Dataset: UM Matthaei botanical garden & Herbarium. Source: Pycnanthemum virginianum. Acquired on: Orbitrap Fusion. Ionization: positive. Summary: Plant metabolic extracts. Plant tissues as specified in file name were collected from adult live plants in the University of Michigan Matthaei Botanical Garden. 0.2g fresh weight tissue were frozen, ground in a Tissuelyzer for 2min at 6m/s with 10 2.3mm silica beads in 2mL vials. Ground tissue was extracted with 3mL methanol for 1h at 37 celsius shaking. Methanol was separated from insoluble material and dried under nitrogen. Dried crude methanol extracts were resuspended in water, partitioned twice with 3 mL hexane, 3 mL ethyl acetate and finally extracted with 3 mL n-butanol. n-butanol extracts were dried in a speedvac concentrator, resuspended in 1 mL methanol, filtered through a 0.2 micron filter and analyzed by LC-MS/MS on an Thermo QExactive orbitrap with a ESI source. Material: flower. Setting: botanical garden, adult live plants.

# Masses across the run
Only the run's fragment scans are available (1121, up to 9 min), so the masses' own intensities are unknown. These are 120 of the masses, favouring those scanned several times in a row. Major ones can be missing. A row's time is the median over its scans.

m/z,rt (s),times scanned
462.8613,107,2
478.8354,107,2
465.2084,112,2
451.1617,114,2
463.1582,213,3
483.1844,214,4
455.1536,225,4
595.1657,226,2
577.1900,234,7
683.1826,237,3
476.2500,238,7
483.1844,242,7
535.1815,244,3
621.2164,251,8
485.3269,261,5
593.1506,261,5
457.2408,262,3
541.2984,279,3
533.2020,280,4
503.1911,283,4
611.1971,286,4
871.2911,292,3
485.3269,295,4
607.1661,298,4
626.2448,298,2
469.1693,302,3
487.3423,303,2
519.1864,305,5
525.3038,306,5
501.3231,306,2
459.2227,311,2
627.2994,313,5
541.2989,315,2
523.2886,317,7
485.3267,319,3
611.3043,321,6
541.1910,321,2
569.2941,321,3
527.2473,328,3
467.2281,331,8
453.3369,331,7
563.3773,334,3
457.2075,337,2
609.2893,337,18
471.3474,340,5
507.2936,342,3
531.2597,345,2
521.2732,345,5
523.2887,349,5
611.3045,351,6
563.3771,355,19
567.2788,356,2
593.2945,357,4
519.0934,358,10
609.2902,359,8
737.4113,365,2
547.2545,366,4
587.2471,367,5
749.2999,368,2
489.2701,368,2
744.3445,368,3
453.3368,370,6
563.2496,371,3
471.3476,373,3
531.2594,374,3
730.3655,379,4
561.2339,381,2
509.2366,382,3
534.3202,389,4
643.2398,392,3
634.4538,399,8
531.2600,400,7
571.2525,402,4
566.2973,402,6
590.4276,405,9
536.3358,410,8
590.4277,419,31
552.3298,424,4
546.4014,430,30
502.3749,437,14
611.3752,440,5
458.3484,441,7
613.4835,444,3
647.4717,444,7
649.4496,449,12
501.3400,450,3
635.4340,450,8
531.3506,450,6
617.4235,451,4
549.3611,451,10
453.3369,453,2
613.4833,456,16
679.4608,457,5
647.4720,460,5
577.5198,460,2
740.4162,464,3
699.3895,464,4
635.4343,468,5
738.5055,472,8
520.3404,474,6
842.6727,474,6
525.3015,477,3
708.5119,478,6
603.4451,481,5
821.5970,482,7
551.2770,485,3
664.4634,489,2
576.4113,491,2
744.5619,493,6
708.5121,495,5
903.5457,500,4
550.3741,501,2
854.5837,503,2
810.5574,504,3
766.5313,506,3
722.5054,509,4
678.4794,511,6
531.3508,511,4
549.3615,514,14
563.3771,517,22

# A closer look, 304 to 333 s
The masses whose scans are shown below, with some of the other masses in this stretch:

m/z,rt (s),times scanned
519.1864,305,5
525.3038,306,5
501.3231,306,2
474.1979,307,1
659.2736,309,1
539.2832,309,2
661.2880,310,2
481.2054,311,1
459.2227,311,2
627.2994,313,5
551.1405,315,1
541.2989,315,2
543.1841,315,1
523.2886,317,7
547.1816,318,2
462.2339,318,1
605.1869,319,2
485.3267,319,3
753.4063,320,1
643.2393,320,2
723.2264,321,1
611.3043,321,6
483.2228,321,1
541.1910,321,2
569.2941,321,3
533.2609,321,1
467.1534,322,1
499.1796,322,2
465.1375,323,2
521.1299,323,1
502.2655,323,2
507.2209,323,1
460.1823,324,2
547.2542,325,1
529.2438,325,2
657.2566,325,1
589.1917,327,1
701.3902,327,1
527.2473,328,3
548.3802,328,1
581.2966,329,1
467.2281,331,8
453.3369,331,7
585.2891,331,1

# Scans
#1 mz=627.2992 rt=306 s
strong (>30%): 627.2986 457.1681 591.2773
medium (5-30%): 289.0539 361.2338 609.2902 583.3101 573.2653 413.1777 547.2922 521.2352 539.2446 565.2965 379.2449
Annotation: Peaks explained: 457.1681 C19H30NaO11+, 289.0539 C9H14NaO9+. Likely formula C29H48O13 ([M+Na]+, ion C29H48NaO13+).

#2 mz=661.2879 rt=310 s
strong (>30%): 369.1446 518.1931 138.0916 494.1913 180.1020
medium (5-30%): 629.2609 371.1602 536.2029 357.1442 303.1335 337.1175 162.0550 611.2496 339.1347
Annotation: Fragment formulas: 518.1931 C28H28N3O7+, 369.1446 C20H21N2O5+, 138.0916 C8H12NO+. Likely formula C35H40N4O9 ([M+H]+, ion C35H41N4O9+). Class: Tetrapyrroles and derivatives.
Ranked candidates for C35H40N4O9 [M+H]+: COC(=O)C1C(=O)c2c([nH]c(Cc3[nH]c(C=O)c(C)c3CCO)c2C)C1c1[nH]c(CC2NC(=O)C(C3CO3)=C2C)c(C)c1CCC(=O)O (in silico): 0.10; other: 0.90

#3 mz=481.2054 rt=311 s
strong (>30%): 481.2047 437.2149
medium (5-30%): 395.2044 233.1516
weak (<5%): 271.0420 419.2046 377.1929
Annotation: Assigned ions: 437.2149 C21H34NaO8+, 395.2044 C19H32NaO7+. Likely formula C22H34O10 ([M+Na]+, ion C22H34NaO10+).
Ranked candidates for C22H34O10 [M+Na]+: CC1=CC(=O)CC(C)(C)C1CCC(C)OC1OC(COC(=O)CC(=O)O)C(O)C(O)C1O: 0.35; other: 0.65

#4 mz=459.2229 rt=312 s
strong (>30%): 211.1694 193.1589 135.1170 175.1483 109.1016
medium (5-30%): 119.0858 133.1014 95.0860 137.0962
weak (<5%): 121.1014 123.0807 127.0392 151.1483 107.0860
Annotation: Comes out with scan 3, and together they fit one molecule, C22H34O10, as [M+Na]+ there and [M+H]+ here. Assigned product ions: 211.1694 C13H23O2+, 193.1589 C13H21O+, 135.1170 C10H15+. [M+H]+ of C22H34O10; a weak lead is CC1=CC(=O)CC(C)(C)C1CCC(C)OC1OC(COC(=O)CC(=O)O)C(O)C(O)C1O or something close to it. Class: Fatty Acyls.

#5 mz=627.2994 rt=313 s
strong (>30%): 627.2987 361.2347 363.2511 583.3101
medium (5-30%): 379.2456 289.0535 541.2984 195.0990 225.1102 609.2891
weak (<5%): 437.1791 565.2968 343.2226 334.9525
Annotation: Assigned ions: 363.2511 C20H36NaO4+, 361.2347 C20H34NaO4+. Likely formula C29H48O13 ([M+Na]+, ion C29H48NaO13+). Class: Prenol lipids.

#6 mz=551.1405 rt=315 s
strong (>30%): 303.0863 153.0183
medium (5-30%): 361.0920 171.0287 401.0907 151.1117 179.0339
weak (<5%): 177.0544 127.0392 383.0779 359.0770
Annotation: Peaks explained: 361.0920 C18H17O8+, 303.0863 C16H15O6+, 179.0339 C9H7O4+, 171.0287 C7H7O5+, 153.0183 C7H5O4+, 151.1117 C10H15O+. Likely formula C25H26O14 ([M+H]+, ion C25H27O14+). Class: Flavonoids.
Ranked candidates for C25H26O14 [M+H]+: COc1ccc(C2CC(=O)c3c(O)cc(OC4OC(COC(=O)CC(=O)O)C(O)C(O)C4O)cc3O2)cc1O (in silico): 0.19; other: 0.81

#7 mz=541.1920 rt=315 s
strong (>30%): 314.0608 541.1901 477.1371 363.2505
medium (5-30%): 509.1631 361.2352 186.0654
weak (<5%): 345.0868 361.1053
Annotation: Tentative composition C25H33O13+. A better scan would help confirm this.

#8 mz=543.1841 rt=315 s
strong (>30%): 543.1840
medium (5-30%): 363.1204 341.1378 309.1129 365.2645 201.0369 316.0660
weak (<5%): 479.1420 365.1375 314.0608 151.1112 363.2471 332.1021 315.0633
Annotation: Assigned product ions: 365.1375 C20H22NaO5+, 363.1204 C20H20NaO5+, 341.1378 C20H21O5+, 309.1129 C19H17O4+, 201.0369 C6H10NaO6+, 151.1112 C10H15O+. Likely formula C26H32O11 ([M+Na]+, ion C26H32NaO11+).

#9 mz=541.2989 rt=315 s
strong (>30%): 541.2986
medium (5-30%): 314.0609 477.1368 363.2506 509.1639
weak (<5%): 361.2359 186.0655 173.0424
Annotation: Ion formula C26H46NaO10+; adduct and structure open. This ion alone may not settle the call.

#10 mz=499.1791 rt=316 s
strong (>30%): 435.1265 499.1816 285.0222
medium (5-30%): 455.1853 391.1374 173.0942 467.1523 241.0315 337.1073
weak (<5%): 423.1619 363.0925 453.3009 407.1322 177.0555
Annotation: Likely formula C21H32O12 ([M+Na]+, ion C21H32NaO12+). Class: Prenol lipids. A better scan would help confirm this.
Ranked candidates for C21H32O12 [M+Na]+: Kanokoside A, CC(C)CC(=O)OC1OC=C(COC2OC(CO)C(O)C(O)C2O)C2C3OC3C(O)(CO)C12: 0.19; other: 0.81

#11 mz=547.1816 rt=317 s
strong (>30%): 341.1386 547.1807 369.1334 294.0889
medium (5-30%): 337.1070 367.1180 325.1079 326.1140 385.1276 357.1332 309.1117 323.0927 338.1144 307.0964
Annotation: Fragment formulas: 369.1334 C21H21O6+, 341.1386 C20H21O5+, 337.1070 C20H17O5+. Tentative composition C27H31O12+.

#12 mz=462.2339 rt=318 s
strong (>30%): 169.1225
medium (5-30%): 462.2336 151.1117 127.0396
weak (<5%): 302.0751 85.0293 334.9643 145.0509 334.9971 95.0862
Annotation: Assigned product ions: 169.1225 C10H17O2+, 151.1117 C10H15O+, 127.0396 C6H7O3+. Tentative composition C21H36NO10+.

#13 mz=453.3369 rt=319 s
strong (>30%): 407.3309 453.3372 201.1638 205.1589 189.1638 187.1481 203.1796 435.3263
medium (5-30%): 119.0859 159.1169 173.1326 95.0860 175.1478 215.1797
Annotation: Assigned ions: 407.3309 C29H43O+, 201.1638 C15H21+. Ion formula C30H45O3+; adduct and structure open. Class: Prenol lipids.

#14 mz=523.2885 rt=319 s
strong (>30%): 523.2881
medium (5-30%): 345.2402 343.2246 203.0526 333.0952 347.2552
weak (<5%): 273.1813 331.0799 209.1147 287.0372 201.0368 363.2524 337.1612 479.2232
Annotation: Fragments: 347.2552 C20H36NaO3+, 345.2402 C20H34NaO3+, 343.2246 C20H32NaO3+, 287.0372 C9H12NaO9+, 209.1147 C10H18NaO3+, 203.0526 C6H12NaO6+. Likely formula C26H44O9 ([M+Na]+, ion C26H44NaO9+).

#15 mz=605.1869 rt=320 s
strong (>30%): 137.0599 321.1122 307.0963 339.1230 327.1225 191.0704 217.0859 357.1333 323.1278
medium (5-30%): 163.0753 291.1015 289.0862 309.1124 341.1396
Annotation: Assigned ions: 321.1122 C20H17O4+, 307.0963 C19H15O4+, 137.0599 C8H9O2+. Likely formula C29H32O14 ([M+H]+, ion C29H33O14+).

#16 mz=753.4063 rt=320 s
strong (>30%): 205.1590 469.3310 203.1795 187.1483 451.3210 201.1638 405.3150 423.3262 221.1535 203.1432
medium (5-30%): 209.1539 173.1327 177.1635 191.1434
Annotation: Fragment formulas: 469.3310 C30H45O4+, 205.1590 C14H21O+, 203.1795 C15H23+, 187.1483 C14H19+. Likely formula C39H60O14 ([M+H]+, ion C39H61O14+).

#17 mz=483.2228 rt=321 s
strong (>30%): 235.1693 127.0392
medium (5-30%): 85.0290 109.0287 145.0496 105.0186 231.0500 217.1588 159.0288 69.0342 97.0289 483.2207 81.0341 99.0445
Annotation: Assigned ions: 235.1693 C15H23O2+, 145.0496 C6H9O4+, 127.0392 C6H7O3+, 109.0287 C6H5O2+, 105.0186 C3H5O4+, 85.0290 C4H5O2+. Ion formula C24H35O10+; adduct and structure open. Class: Prenol lipids.

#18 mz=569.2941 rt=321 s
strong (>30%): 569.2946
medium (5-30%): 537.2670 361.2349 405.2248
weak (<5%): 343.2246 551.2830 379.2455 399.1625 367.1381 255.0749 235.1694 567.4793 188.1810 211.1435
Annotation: Likely formula C27H46O11 ([M+Na]+, ion C27H46NaO11+).

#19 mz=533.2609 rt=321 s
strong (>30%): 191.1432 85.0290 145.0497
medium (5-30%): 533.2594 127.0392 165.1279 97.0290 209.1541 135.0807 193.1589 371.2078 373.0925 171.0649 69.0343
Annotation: Peaks explained: 191.1432 C13H19O+, 85.0290 C4H5O2+. Ion formula C25H41O12+; adduct and structure open.

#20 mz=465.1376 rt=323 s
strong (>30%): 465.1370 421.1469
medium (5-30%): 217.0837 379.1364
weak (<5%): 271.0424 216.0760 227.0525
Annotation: Fragment formulas: 421.1469 C19H26NaO9+, 217.0837 C11H14NaO3+. Likely formula C20H26O11 ([M+Na]+, ion C20H26NaO11+).
Ranked candidates for C20H26O11 [M+Na]+: CC=Cc1cc(OC)c(OC2OC(COC(=O)CC(=O)O)C(O)C(O)C2O)c(OC)c1 (in silico): 0.18; other: 0.82

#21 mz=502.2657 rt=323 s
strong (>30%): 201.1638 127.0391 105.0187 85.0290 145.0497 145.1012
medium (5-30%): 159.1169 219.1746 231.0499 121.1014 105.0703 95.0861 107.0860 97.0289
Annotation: Fragment formulas: 201.1638 C15H21+, 127.0391 C6H7O3+. Likely formula C24H36O10 ([M+NH4]+, ion C24H40NO10+). Class: Prenol lipids.

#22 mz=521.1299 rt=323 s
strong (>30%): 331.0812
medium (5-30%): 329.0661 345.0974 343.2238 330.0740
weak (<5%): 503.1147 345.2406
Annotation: Likely formula C24H24O13 ([M+H]+, ion C24H25O13+). Class: Flavonoids.

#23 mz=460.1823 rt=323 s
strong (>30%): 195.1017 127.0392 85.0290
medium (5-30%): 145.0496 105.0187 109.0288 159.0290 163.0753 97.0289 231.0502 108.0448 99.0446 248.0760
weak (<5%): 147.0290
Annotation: Comes out with scan 20, and together they fit one molecule, C20H26O11, as [M+Na]+ there and [M+NH4]+ here. The ion is then C20H30NO11+.
Ranked candidates for C20H26O11 [M+NH4]+: C=CCc1cc(OC)c(OC2OC(COC(=O)CC(=O)O)C(O)C(O)C2O)c(OC)c1 (in silico): 0.11; other: 0.89

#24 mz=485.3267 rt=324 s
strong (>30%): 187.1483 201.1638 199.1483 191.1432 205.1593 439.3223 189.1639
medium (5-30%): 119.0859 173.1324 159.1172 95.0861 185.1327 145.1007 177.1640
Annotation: Peaks explained: 201.1638 C15H21+, 199.1483 C15H19+, 187.1483 C14H19+. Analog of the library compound (C=C(C)C1CCC2(C(=O)O)CCC3(C)C(CCC4C5(C)CCC(=O)C(C)(C)C5C(O)CC43C)C12); mass difference +13.9793, +O -H2. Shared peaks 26, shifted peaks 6. Likely C30H44O5, observed as [M+H]+. Treat the relationship as a lead only.

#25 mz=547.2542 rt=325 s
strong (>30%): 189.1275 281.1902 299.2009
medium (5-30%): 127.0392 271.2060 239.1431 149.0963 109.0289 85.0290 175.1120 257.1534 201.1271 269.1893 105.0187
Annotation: Assigned ions: 281.1902 C20H25O+, 189.1275 C13H17O+. Ion formula C29H39O10+; adduct and structure open.

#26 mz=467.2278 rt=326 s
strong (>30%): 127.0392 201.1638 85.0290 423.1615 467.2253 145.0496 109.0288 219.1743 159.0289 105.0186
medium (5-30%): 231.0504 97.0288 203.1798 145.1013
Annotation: Fragment formulas: 201.1638 C15H21+, 127.0392 C6H7O3+, 85.0290 C4H5O2+. Ion formula C24H35O9+; adduct and structure open. Class: Prenol lipids.

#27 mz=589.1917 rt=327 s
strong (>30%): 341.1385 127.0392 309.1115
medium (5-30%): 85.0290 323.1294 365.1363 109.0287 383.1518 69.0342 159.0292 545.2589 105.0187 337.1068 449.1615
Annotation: Assigned product ions: 341.1385 C20H21O5+, 127.0392 C6H7O3+, 85.0290 C4H5O2+. Likely formula C29H32O13 ([M+H]+, ion C29H33O13+).

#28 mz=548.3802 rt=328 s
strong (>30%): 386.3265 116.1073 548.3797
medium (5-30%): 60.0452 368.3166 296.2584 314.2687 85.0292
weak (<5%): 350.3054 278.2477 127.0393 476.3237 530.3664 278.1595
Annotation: Peaks explained: 386.3265 C22H44NO4+, 116.1073 C6H14NO+. Tentative composition C28H54NO9+.

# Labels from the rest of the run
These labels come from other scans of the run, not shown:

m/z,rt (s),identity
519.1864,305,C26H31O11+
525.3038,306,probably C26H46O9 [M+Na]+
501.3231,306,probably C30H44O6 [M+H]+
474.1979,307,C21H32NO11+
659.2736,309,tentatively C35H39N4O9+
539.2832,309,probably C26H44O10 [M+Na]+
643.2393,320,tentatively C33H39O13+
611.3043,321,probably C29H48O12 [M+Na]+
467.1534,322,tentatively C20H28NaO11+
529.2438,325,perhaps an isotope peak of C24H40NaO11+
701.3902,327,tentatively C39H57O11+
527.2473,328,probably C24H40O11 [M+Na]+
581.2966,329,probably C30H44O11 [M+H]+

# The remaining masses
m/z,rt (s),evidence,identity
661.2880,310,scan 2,probably C35H40N4O9 [M+H]+
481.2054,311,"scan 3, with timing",probably [M+Na]+ of the molecule that gives 459.2227 (C22H34O10)
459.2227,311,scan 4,"tentatively CC1=CC(=O)CC(C)(C)C1CCC(C)OC1OC(COC(=O)CC(=O)O)C(O)C(O)C1O or an isomer, C22H34O10 [M+H]+"
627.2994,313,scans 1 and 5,probably C29H48O13 [M+Na]+
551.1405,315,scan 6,probably C25H26O14 [M+H]+
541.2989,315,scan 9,probably C26H46NaO10+
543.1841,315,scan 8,probably C26H32O11 [M+Na]+
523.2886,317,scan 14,probably C26H44O9 [M+Na]+
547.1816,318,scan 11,tentatively C27H31O12+
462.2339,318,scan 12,tentatively C21H36NO10+
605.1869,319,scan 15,probably C29H32O14 [M+H]+
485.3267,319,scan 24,probably C30H44O5 [M+H]+
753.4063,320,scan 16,probably C39H60O14 [M+H]+
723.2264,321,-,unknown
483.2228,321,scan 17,C24H35O10+
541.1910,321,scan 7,tentatively C25H33O13+
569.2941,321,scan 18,probably C27H46O11 [M+Na]+
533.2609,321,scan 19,C25H41O12+
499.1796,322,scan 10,probably C21H32O12 [M+Na]+
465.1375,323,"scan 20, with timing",probably [M+Na]+ of the molecule that gives 460.1823 (C20H26O11)
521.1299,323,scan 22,probably C24H24O13 [M+H]+
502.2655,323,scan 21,probably C24H36O10 [M+NH4]+
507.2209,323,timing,probably [M+Na]+ of the molecule that gives 502.2655 (C24H36O10)
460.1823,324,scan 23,probably C20H26O11 [M+NH4]+
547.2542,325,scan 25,C29H39O10+
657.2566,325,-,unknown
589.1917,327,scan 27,probably C29H32O13 [M+H]+
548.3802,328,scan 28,tentatively C28H54NO9+
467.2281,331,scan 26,C24H35O9+
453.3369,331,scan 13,C30H45O3+
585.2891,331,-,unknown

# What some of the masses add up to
- At 311 s, 2 masses probably come from one molecule, tentatively CC1=CC(=O)CC(C)(C)C1CCC(C)OC1OC(COC(=O)CC(=O)O)C(O)C(O)C1O or an isomer (C22H34O10): 459.2227 [M+H]+ and 481.2054 [M+Na]+.
- At 323 s, 2 masses probably come from one molecule, C24H36O10: 502.2655 [M+NH4]+ and 507.2209 [M+Na]+.
- At 324 s, 2 masses probably come from one molecule, C20H26O11: 460.1823 [M+NH4]+ and 465.1375 [M+Na]+.